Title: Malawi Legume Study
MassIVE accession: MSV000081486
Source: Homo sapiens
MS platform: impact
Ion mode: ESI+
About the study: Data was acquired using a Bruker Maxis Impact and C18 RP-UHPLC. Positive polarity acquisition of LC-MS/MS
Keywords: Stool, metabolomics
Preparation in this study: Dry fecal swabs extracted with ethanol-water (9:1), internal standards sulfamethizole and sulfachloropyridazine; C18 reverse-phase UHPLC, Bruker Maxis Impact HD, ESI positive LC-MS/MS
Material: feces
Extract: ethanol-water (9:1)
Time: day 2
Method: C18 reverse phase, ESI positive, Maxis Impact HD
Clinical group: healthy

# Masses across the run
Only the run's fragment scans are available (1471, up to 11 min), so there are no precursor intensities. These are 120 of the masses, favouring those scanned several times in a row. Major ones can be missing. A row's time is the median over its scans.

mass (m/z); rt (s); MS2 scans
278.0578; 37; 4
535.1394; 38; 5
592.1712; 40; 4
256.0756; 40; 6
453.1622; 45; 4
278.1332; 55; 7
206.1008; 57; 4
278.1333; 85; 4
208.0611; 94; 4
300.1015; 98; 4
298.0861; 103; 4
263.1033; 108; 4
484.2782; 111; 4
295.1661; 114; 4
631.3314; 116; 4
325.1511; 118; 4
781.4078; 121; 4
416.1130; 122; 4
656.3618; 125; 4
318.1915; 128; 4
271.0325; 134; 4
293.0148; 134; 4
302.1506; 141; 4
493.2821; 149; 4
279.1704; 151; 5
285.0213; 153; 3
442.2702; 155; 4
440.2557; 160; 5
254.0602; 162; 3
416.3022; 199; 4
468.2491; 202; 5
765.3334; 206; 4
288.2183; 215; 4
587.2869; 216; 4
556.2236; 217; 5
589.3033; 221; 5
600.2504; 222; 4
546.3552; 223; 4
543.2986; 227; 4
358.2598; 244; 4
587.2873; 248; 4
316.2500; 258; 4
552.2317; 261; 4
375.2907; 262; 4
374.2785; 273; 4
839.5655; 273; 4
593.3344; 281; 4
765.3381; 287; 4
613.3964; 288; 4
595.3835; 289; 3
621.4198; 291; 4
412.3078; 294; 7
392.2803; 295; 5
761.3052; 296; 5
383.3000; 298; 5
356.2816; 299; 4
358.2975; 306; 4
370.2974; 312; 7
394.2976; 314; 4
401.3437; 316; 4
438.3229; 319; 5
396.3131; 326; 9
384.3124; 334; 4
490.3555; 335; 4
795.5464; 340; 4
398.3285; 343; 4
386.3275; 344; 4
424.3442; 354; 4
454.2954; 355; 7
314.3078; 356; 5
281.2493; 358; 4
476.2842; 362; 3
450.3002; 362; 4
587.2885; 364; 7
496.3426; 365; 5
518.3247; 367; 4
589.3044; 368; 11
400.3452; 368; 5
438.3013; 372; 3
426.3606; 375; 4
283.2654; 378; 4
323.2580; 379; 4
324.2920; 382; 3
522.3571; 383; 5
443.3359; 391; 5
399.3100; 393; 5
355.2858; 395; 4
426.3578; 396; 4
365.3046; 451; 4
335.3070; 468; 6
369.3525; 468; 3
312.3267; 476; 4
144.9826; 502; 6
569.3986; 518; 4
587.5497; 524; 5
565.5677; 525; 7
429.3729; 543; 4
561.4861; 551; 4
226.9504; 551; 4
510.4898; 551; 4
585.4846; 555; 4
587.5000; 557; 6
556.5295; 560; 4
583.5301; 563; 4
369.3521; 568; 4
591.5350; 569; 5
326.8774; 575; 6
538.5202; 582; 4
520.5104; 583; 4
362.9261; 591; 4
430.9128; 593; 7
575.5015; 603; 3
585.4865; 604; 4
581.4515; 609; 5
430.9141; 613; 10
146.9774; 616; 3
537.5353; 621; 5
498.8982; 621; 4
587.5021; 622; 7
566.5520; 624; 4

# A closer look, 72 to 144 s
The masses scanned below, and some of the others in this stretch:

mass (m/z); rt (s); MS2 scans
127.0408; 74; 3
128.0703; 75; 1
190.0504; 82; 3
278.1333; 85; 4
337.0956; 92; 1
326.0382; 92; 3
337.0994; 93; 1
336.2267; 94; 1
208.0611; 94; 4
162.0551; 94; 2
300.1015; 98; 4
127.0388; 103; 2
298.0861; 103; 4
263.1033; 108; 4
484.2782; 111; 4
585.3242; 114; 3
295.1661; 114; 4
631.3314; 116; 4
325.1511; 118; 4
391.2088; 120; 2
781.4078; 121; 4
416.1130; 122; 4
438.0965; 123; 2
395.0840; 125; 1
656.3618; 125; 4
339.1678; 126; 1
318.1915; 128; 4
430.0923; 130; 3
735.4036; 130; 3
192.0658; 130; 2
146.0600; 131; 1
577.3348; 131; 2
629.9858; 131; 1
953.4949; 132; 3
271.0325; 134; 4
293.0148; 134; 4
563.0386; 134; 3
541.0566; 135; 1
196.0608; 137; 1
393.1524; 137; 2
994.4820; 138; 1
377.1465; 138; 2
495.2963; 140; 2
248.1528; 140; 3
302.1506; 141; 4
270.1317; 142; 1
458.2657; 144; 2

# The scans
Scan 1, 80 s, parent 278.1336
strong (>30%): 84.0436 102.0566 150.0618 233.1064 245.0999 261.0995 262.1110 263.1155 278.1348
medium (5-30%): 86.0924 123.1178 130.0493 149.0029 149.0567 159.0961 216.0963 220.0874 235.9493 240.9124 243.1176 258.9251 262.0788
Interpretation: Low-mass fragments fit 123.1178 C9H15+, 102.0566 C4H8NO2+.

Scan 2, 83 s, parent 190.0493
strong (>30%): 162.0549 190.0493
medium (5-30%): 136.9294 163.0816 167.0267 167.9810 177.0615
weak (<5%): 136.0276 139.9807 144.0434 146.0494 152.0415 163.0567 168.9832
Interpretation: [M+H]+ of C10H7NO3; best candidate, uncertain: Kynurenic acid, O=C(O)c1cc(=O)c2ccccc2[nH]1. A better scan would help confirm this. Confidence 0.53.
Structure candidates for C10H7NO3 [M+H]+, most likely first:
Kynurenic acid, O=C(O)c1cc(=O)c2ccccc2[nH]1: 53%
8-hydroxy-2-quinolinecarboxylic acid, O=C(O)c1ccc2cccc(O)c2n1: 10%
none of these: 37%
Annotated peaks:
m/z 144.0434 C9H6NO+ (loss of CH2O2)
m/z 162.0549 C9H8NO2+ (loss of CO)
m/z 190.0493 precursor

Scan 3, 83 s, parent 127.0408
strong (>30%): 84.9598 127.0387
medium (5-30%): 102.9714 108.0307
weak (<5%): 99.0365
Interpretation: Tentative composition C6H7O3+. A better scan would help confirm this.

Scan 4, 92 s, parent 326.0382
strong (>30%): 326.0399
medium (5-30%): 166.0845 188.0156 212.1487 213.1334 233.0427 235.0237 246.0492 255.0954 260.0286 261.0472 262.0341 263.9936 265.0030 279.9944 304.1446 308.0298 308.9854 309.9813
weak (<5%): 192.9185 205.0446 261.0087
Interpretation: Tentative composition C11H12N5O3S2+. A better scan would help confirm this.

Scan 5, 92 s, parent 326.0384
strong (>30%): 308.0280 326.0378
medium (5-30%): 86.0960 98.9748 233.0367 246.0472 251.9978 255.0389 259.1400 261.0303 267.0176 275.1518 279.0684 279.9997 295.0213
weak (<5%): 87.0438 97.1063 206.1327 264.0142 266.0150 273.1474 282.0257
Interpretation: [M+H]+ of C11H11N5O3S2; best candidate, uncertain: Urothion, CSc1c(C(O)CO)sc2nc3nc(N)[nH]c(=O)c3nc12. Confidence 0.68.
Structure candidates for C11H11N5O3S2 [M+H]+, most likely first:
Urothion, CSc1c(C(O)CO)sc2nc3nc(N)[nH]c(=O)c3nc12: 68%
none of these: 32%
Annotated peaks:
m/z 87.0438 C4H7O2+
m/z 255.0389 C9H11N4OS2+ (loss of C2HNO2)
m/z 266.0150 C9H8N5OS2+ (loss of C2H4O2)
m/z 279.9997 C9H6N5O2S2+ (loss of C2H6O)
m/z 308.0280 C11H10N5O2S2+ (loss of H2O)
m/z 326.0378 precursor

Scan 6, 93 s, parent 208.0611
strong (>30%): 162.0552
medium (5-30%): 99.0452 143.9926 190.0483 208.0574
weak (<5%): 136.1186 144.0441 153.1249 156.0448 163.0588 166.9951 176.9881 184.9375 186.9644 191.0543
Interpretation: Likely formula C10H9NO4 ([M+H]+, ion C10H10NO4+). A better scan would help confirm this. Confidence 0.92.
Annotated peaks:
m/z 99.0452 C5H7O2+ (loss of C5H3NO2)
m/z 162.0552 C9H8NO2+ (loss of CH2O2)

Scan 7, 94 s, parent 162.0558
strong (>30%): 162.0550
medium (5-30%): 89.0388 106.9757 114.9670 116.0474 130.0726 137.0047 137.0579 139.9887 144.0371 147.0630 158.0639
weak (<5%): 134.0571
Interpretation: Ion formula C9H8NO2+; adduct and structure open. A better scan would help confirm this.

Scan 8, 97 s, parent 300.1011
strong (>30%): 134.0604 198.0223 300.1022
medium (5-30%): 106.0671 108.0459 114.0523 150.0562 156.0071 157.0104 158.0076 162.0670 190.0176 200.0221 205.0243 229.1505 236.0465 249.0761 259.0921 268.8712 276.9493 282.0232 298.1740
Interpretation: Likely formula C12H17N3O4S ([M+H]+, ion C12H18N3O4S+). Confidence 0.80. Class: Benzene and substituted derivatives.
Annotated peaks:
m/z 108.0459 C6H6NO+ (loss of C6H12N2O3S)
m/z 134.0604 C8H8NO+ (loss of C4H10N2O3S)
m/z 150.0562 C8H8NO2+ (loss of C4H10N2O2S)
m/z 162.0670 C8H8N3O+ (loss of C4H10O3S)
m/z 190.0176 C6H8NO4S+ (loss of C6H10N2)
m/z 198.0223 C8H8NO3S+ (loss of C4H10N2O)
m/z 300.1022 precursor

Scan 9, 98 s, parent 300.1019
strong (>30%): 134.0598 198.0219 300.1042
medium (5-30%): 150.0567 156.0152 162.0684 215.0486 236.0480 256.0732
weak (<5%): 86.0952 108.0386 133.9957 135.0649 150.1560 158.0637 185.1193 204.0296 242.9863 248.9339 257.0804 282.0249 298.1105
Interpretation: Likely formula C12H17N3O4S ([M+H]+, ion C12H18N3O4S+). Confidence 0.81. Class: Benzene and substituted derivatives.
Annotated peaks:
m/z 134.0598 C8H8NO+ (loss of C4H10N2O3S)
m/z 150.0567 C8H8NO2+ (loss of C4H10N2O2S)
m/z 158.0637 C7H12NOS+ (loss of C5H6N2O3)
m/z 198.0219 C8H8NO3S+ (loss of C4H10N2O)
m/z 215.0486 C8H11N2O3S+ (loss of C4H7NO)
m/z 236.0480 C10H10N3O2S+
m/z 300.1042 precursor

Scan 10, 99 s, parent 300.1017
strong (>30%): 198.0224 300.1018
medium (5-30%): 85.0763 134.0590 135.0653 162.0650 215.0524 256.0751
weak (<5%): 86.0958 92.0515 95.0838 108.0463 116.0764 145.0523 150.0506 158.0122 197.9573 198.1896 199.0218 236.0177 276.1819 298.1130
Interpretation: Likely formula C12H17N3O4S ([M+H]+, ion C12H18N3O4S+). Confidence 0.82.
Annotated peaks:
m/z 85.0763 C4H9N2+
m/z 134.0590 C8H8NO+ (loss of C4H10N2O3S)
m/z 150.0506 C3H8N3O4+ (loss of C9H10S)
m/z 198.0224 C8H8NO3S+ (loss of C4H10N2O)
m/z 256.0751 C10H14N3O3S+ (loss of C2H4O)
m/z 300.1018 precursor

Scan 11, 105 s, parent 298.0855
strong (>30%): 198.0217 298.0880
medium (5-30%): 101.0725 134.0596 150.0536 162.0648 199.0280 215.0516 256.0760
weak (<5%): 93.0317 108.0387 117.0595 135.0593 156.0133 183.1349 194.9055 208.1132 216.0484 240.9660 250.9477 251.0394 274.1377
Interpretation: Likely formula C12H15N3O4S ([M+H]+, ion C12H16N3O4S+). Confidence 0.94. Class: Benzene and substituted derivatives.
Annotated peaks:
m/z 101.0725 C4H9N2O+ (loss of C8H7NO3S)
m/z 134.0596 C8H8NO+ (loss of C4H8N2O3S)
m/z 135.0593 C4H11N2OS+ (loss of C8H5NO3)
m/z 198.0217 C8H8NO3S+ (loss of C4H8N2O)
m/z 256.0760 C10H14N3O3S+ (loss of C2H2O)
m/z 298.0880 precursor

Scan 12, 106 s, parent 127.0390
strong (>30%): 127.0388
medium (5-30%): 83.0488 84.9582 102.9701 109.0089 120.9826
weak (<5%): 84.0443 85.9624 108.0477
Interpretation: Ion formula C6H7O3+; adduct and structure open. A better scan would help confirm this.

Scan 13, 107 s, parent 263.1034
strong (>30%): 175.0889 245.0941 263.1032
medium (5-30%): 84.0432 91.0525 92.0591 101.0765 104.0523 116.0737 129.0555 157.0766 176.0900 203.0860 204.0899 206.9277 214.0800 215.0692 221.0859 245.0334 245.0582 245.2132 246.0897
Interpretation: Tentative composition C13H15N2O4+. Confidence 0.57.
Annotated peaks:
m/z 84.0432 C4H6NO+ (loss of C9H9NO3)
m/z 129.0555 C6H9O3+ (loss of C7H6N2O)
m/z 157.0766 C10H9N2+ (loss of C3H6O4)
m/z 175.0889 C10H11N2O+ (loss of C3H4O3)
m/z 245.0941 C13H13N2O3+ (loss of H2O)
m/z 263.1032 precursor

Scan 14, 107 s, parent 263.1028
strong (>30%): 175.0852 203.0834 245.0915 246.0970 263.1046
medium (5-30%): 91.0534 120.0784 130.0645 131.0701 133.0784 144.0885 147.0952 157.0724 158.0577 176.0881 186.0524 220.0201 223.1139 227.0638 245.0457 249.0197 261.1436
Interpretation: [M+H]+ of C13H14N2O4; a weak lead is O=C(O)CC1NC(=O)C(Cc2ccccc2)NC1=O or something close to it. Confidence 0.61.
Annotated peaks:
m/z 91.0534 C7H7+ (loss of C6H8N2O4)
m/z 130.0645 C9H8N+ (loss of C4H7NO4)
m/z 203.0834 C11H11N2O2+ (loss of C2H4O2)
m/z 245.0915 C13H13N2O3+ (loss of H2O)
m/z 263.1046 precursor

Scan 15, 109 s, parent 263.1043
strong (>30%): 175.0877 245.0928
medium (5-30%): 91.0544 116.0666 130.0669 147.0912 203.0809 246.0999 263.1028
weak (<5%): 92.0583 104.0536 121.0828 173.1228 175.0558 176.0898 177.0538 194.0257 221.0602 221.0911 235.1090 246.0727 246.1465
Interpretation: [M+H]+ of C13H14N2O4; a weak lead is O=C(O)CC1NC(=O)C(Cc2ccccc2)NC1=O or something close to it. Confidence 0.61.
Annotated peaks:
m/z 91.0544 C7H7+ (loss of C6H8N2O4)
m/z 130.0669 C9H8N+ (loss of C4H7NO4)
m/z 147.0912 C9H11N2+ (loss of C4H4O4)
m/z 175.0877 C10H11N2O+ (loss of C3H4O3)
m/z 177.0538 C10H9O3+ (loss of C3H6N2O)
m/z 203.0809 C11H11N2O2+ (loss of C2H4O2)
m/z 245.0928 C13H13N2O3+ (loss of H2O)
m/z 263.1028 precursor

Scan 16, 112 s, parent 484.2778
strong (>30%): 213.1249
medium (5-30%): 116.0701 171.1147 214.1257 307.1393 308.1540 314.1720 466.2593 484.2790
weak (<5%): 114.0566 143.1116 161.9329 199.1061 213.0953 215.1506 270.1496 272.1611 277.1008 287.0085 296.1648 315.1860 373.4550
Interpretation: Likely formula C22H37N5O7 ([M+H]+, ion C22H38N5O7+). Confidence 0.92.
Annotated peaks:
m/z 116.0701 C5H10NO2+
m/z 171.1147 C8H15N2O2+
m/z 213.1249 C10H17N2O3+
m/z 307.1393 C14H19N4O4+ (loss of C8H19NO3)
m/z 314.1720 C14H24N3O5+ (loss of C8H14N2O2)
m/z 484.2790 precursor

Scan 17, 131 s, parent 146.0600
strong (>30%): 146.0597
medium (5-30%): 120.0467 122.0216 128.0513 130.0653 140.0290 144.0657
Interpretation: Ion formula C9H8NO+; adduct and structure open. May be an in-source fragment.

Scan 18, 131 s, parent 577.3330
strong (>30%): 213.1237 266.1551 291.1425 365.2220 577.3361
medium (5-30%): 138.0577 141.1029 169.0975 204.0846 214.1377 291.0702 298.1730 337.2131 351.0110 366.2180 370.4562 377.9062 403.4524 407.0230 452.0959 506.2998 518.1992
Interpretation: Likely formula C28H44N6O7 ([M+H]+, ion C28H45N6O7+). A better scan would help confirm this. Confidence 0.89.
Structure candidates for C28H44N6O7 [M+H]+, most likely first:
CC(N)C(=O)N1CCCC1C(=O)N1CCCC1C(=O)NC(C(=O)N1CCCC1C(=O)N1CCCC1C(=O)O)C(C)C (in silico): 15%
none of these: 85%
Annotated peaks:
m/z 141.1029 C7H13N2O+
m/z 169.0975 C8H13N2O2+
m/z 213.1237 C10H17N2O3+
m/z 266.1551 C18H20NO+
m/z 298.1730 C9H24N5O6+
m/z 506.2998 C25H40N5O6+ (loss of C3H5NO)
m/z 577.3361 precursor

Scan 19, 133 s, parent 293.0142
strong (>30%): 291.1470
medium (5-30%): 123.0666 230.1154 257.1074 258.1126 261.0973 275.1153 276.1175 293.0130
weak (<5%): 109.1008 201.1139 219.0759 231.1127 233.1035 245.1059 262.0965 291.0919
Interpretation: Tentative composition C9H10N4NaO2S2+. A better scan would help confirm this. Much of the strong signal is not assigned to this ion.

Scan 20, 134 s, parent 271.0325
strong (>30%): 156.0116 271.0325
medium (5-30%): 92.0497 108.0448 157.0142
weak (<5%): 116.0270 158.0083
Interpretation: Level 2: sulfamethizole | C9H10N4O2S2 | [M+H]+ | Cc1nnc(NS(=O)(=O)c2ccc(N)cc2)s1.
Annotated peaks:
m/z 92.0497 C6H6N+ (loss of C3H5N3O2S2)
m/z 108.0448 C6H6NO+ (loss of C3H5N3OS2)
m/z 116.0270 C3H6N3S+ (loss of C6H5NO2S)
m/z 156.0116 C6H6NO2S+ (loss of C3H5N3S)
m/z 158.0083 C6H8NS2+ (loss of C3H3N3O2)
m/z 271.0325 precursor

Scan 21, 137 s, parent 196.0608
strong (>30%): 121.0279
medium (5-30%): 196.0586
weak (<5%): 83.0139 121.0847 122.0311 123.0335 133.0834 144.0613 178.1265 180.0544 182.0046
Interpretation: Ion formula C9H10NO4+; adduct and structure open. A better scan would help confirm this. Confidence 0.98.
Annotated peaks:
m/z 121.0279 C7H5O2+ (loss of C2H5NO2)

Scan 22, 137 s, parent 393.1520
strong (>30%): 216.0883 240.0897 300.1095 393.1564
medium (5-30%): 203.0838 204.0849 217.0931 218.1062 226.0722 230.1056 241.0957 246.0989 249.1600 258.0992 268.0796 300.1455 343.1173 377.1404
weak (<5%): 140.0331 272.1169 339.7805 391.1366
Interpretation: [M+H]+ of C16H20N6O6; best candidate, uncertain: COC(=O)NC(C(=O)OC)C(O)Cc1c(C)nc2n(C)c3nc[nH]c3c(=O)n12. Confidence 0.64.
Structure candidates for C16H20N6O6 [M+H]+, most likely first:
COC(=O)NC(C(=O)OC)C(O)Cc1c(C)nc2n(C)c3nc[nH]c3c(=O)n12: 64%
COC(=O)NC(CC(O)c1c(C)nc2n(C)c3nc[nH]c3c(=O)n12)C(=O)OC (in silico): 3%
none of these: 33%
Annotated peaks:
m/z 203.0838 C11H11N2O2+ (loss of C5H10N4O4)
m/z 249.1600 C14H21N2O2+ (loss of C2N4O4)
m/z 300.1095 C14H14N5O3+ (loss of C2H7NO3)
m/z 300.1455 C15H18N5O2+ (loss of CH3NO4)
m/z 343.1173 C15H15N6O4+
m/z 393.1564 precursor

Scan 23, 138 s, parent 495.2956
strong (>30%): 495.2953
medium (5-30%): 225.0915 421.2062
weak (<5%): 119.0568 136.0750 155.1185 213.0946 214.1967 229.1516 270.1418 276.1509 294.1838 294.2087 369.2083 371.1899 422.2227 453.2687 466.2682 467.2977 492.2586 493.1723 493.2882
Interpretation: Likely formula C28H38N4O4 ([M+H]+, ion C28H39N4O4+). A better scan would help confirm this. Confidence 0.88.
Annotated peaks:
m/z 155.1185 C8H15N2O+
m/z 225.0915 C15H13O2+
m/z 276.1509 C18H18N3+
m/z 294.2087 C17H28NO3+
m/z 369.2083 C23H29O4+ (loss of C5H10N4)
m/z 466.2682 C27H36N3O4+ (loss of CH3N)

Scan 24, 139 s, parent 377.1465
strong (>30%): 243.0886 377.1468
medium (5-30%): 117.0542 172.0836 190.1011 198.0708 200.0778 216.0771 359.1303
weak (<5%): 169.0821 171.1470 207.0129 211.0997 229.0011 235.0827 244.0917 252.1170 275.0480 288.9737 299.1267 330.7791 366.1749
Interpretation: [M+H]+ of C17H20N4O6, probably Riboflavin, Cc1cc2nc3c(=O)[nH]c(=O)nc-3n(CC(O)C(O)C(O)CO)c2cc1C. Confidence 0.76. Class: Pteridines and derivatives.
Structure candidates for C17H20N4O6 [M+H]+, most likely first:
Riboflavin, Cc1cc2nc3c(=O)[nH]c(=O)nc-3n(CC(O)C(O)C(O)CO)c2cc1C: 76%
Cc1cc2nc3[nH]c(=O)n(CC(O)C(O)C(O)CO)c(=O)c3nc2cc1C: 6%
Cc1cc2nc(-c3nnco3)c(=O)n(CC(O)C(O)C(O)CO)c2cc1C: 6%
Cc1cccc2c1nc1c(=O)n(C)c(=O)nc-1n2CC(O)C(O)C(O)CO: 4%
none of these: 8%
Annotated peaks:
m/z 117.0542 C5H9O3+
m/z 169.0821 C4H13N2O5+
m/z 198.0708 C4H12N3O6+ (loss of C13H9N)
m/z 211.0997 C12H11N4+ (loss of C5H10O6)
m/z 216.0771 C11H10N3O2+ (loss of C6H11NO4)
m/z 235.0827 C10H11N4O3+ (loss of C7H10O3)
m/z 299.1267 C13H19N2O6+ (loss of C4H2N2)
m/z 377.1468 precursor

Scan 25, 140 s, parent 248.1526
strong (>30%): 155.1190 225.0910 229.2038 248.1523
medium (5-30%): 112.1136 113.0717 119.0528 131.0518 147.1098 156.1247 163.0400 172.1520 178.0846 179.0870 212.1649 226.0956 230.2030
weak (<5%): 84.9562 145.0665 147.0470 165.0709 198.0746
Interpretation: Tentative composition C11H22NO5+. A better scan would help confirm this. Much of the strong signal is not assigned to this ion.

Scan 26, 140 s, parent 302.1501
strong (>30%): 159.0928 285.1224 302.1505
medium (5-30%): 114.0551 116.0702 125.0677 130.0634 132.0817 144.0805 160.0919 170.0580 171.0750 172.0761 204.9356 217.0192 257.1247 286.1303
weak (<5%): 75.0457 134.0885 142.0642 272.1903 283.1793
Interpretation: Likely trp-pro, NC(Cc1c[nH]c2ccccc12)C(=O)N1CCCC1C(=O)O or a close isomer (C16H19N3O3, [M+H]+). Confidence 0.89. Class: Carboxylic acids and derivatives.
Annotated peaks:
m/z 75.0457 C3H7O2+
m/z 114.0551 C5H8NO2+ (loss of C11H12N2O)
m/z 116.0702 C5H10NO2+ (loss of C11H10N2O)
m/z 132.0817 C9H10N+ (loss of C7H10N2O3)
m/z 142.0642 C10H8N+ (loss of C6H12N2O3)
m/z 144.0805 C10H10N+ (loss of C6H10N2O3)
m/z 159.0928 C10H11N2+ (loss of C6H9NO3)
m/z 170.0580 C6H8N3O3+ (loss of C10H12)
m/z 172.0761 C11H10NO+ (loss of C5H10N2O2)
m/z 285.1224 C16H17N2O3+ (loss of NH3)
m/z 302.1505 precursor

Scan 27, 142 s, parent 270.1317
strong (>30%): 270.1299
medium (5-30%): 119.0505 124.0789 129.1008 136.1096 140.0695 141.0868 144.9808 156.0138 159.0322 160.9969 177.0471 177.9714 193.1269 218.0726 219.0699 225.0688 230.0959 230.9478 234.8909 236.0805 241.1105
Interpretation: Tentative composition C11H21NNaO5+. This ion alone may not settle the call.

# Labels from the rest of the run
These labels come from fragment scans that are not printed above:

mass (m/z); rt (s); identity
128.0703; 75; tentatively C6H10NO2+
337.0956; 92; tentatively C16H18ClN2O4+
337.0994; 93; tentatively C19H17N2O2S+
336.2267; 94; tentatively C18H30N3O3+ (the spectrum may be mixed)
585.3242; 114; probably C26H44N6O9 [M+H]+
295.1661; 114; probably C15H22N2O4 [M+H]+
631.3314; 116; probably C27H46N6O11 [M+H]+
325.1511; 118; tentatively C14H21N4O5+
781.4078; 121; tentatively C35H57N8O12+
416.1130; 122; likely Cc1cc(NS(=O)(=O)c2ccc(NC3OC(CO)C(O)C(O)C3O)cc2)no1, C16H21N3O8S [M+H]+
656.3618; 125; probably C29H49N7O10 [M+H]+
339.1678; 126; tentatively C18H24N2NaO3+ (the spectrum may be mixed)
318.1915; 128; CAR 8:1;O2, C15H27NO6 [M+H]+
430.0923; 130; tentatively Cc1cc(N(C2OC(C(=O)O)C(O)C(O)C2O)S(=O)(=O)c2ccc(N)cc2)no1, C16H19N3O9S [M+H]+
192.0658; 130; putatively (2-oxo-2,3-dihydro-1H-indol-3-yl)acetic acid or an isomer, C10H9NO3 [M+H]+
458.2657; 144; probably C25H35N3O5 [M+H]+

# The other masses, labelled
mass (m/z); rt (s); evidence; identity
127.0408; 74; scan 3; tentatively C6H7O3+
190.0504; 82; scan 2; tentatively Kynurenic acid, C10H7NO3 [M+H]+
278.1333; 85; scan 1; unknown
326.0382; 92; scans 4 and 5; tentatively Urothion, C11H11N5O3S2 [M+H]+
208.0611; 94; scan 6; probably C10H9NO4 [M+H]+
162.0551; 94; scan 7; probably C9H8NO2+
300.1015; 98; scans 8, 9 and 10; probably C12H17N3O4S [M+H]+
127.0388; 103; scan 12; probably C6H7O3+
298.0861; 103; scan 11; probably C12H15N3O4S [M+H]+
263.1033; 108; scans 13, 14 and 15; tentatively O=C(O)CC1NC(=O)C(Cc2ccccc2)NC1=O or an isomer, C13H14N2O4 [M+H]+
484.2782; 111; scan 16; probably C22H37N5O7 [M+H]+
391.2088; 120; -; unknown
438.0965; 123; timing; probably [M+Na]+ of the molecule that gives 416.1130 (C16H21N3O8S)
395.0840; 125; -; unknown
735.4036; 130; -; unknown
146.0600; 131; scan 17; probably C9H8NO+
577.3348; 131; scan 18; probably C28H44N6O7 [M+H]+
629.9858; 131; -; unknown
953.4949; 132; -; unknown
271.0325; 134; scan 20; putatively sulfamethizole, C9H10N4O2S2 [M+H]+, often an added standard
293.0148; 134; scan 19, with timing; probably [M+Na]+ of the molecule that gives 271.0325 (putatively sulfamethizole), often an added standard
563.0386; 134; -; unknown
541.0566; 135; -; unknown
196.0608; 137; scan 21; probably C9H10NO4+
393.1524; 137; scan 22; tentatively COC(=O)NC(C(=O)OC)C(O)Cc1c(C)nc2n(C)c3nc[nH]c3c(=O)n12, C16H20N6O6 [M+H]+
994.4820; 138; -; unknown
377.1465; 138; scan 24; likely Riboflavin, C17H20N4O6 [M+H]+
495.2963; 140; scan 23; probably C28H38N4O4 [M+H]+
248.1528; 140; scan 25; tentatively C11H22NO5+ (the spectrum may be mixed)
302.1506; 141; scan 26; likely trp-pro or an isomer, C16H19N3O3 [M+H]+
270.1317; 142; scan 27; tentatively C11H21NNaO5+

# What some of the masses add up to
- At 122 s, 2 masses probably come from one molecule, likely Cc1cc(NS(=O)(=O)c2ccc(NC3OC(CO)C(O)C(O)C3O)cc2)no1 (C16H21N3O8S): 416.1130 [M+H]+ and 438.0965 [M+Na]+.
- At 134 s, 2 masses probably come from one molecule, putatively sulfamethizole (C9H10N4O2S2), often an added standard: 271.0325 [M+H]+ and 293.0148 [M+Na]+.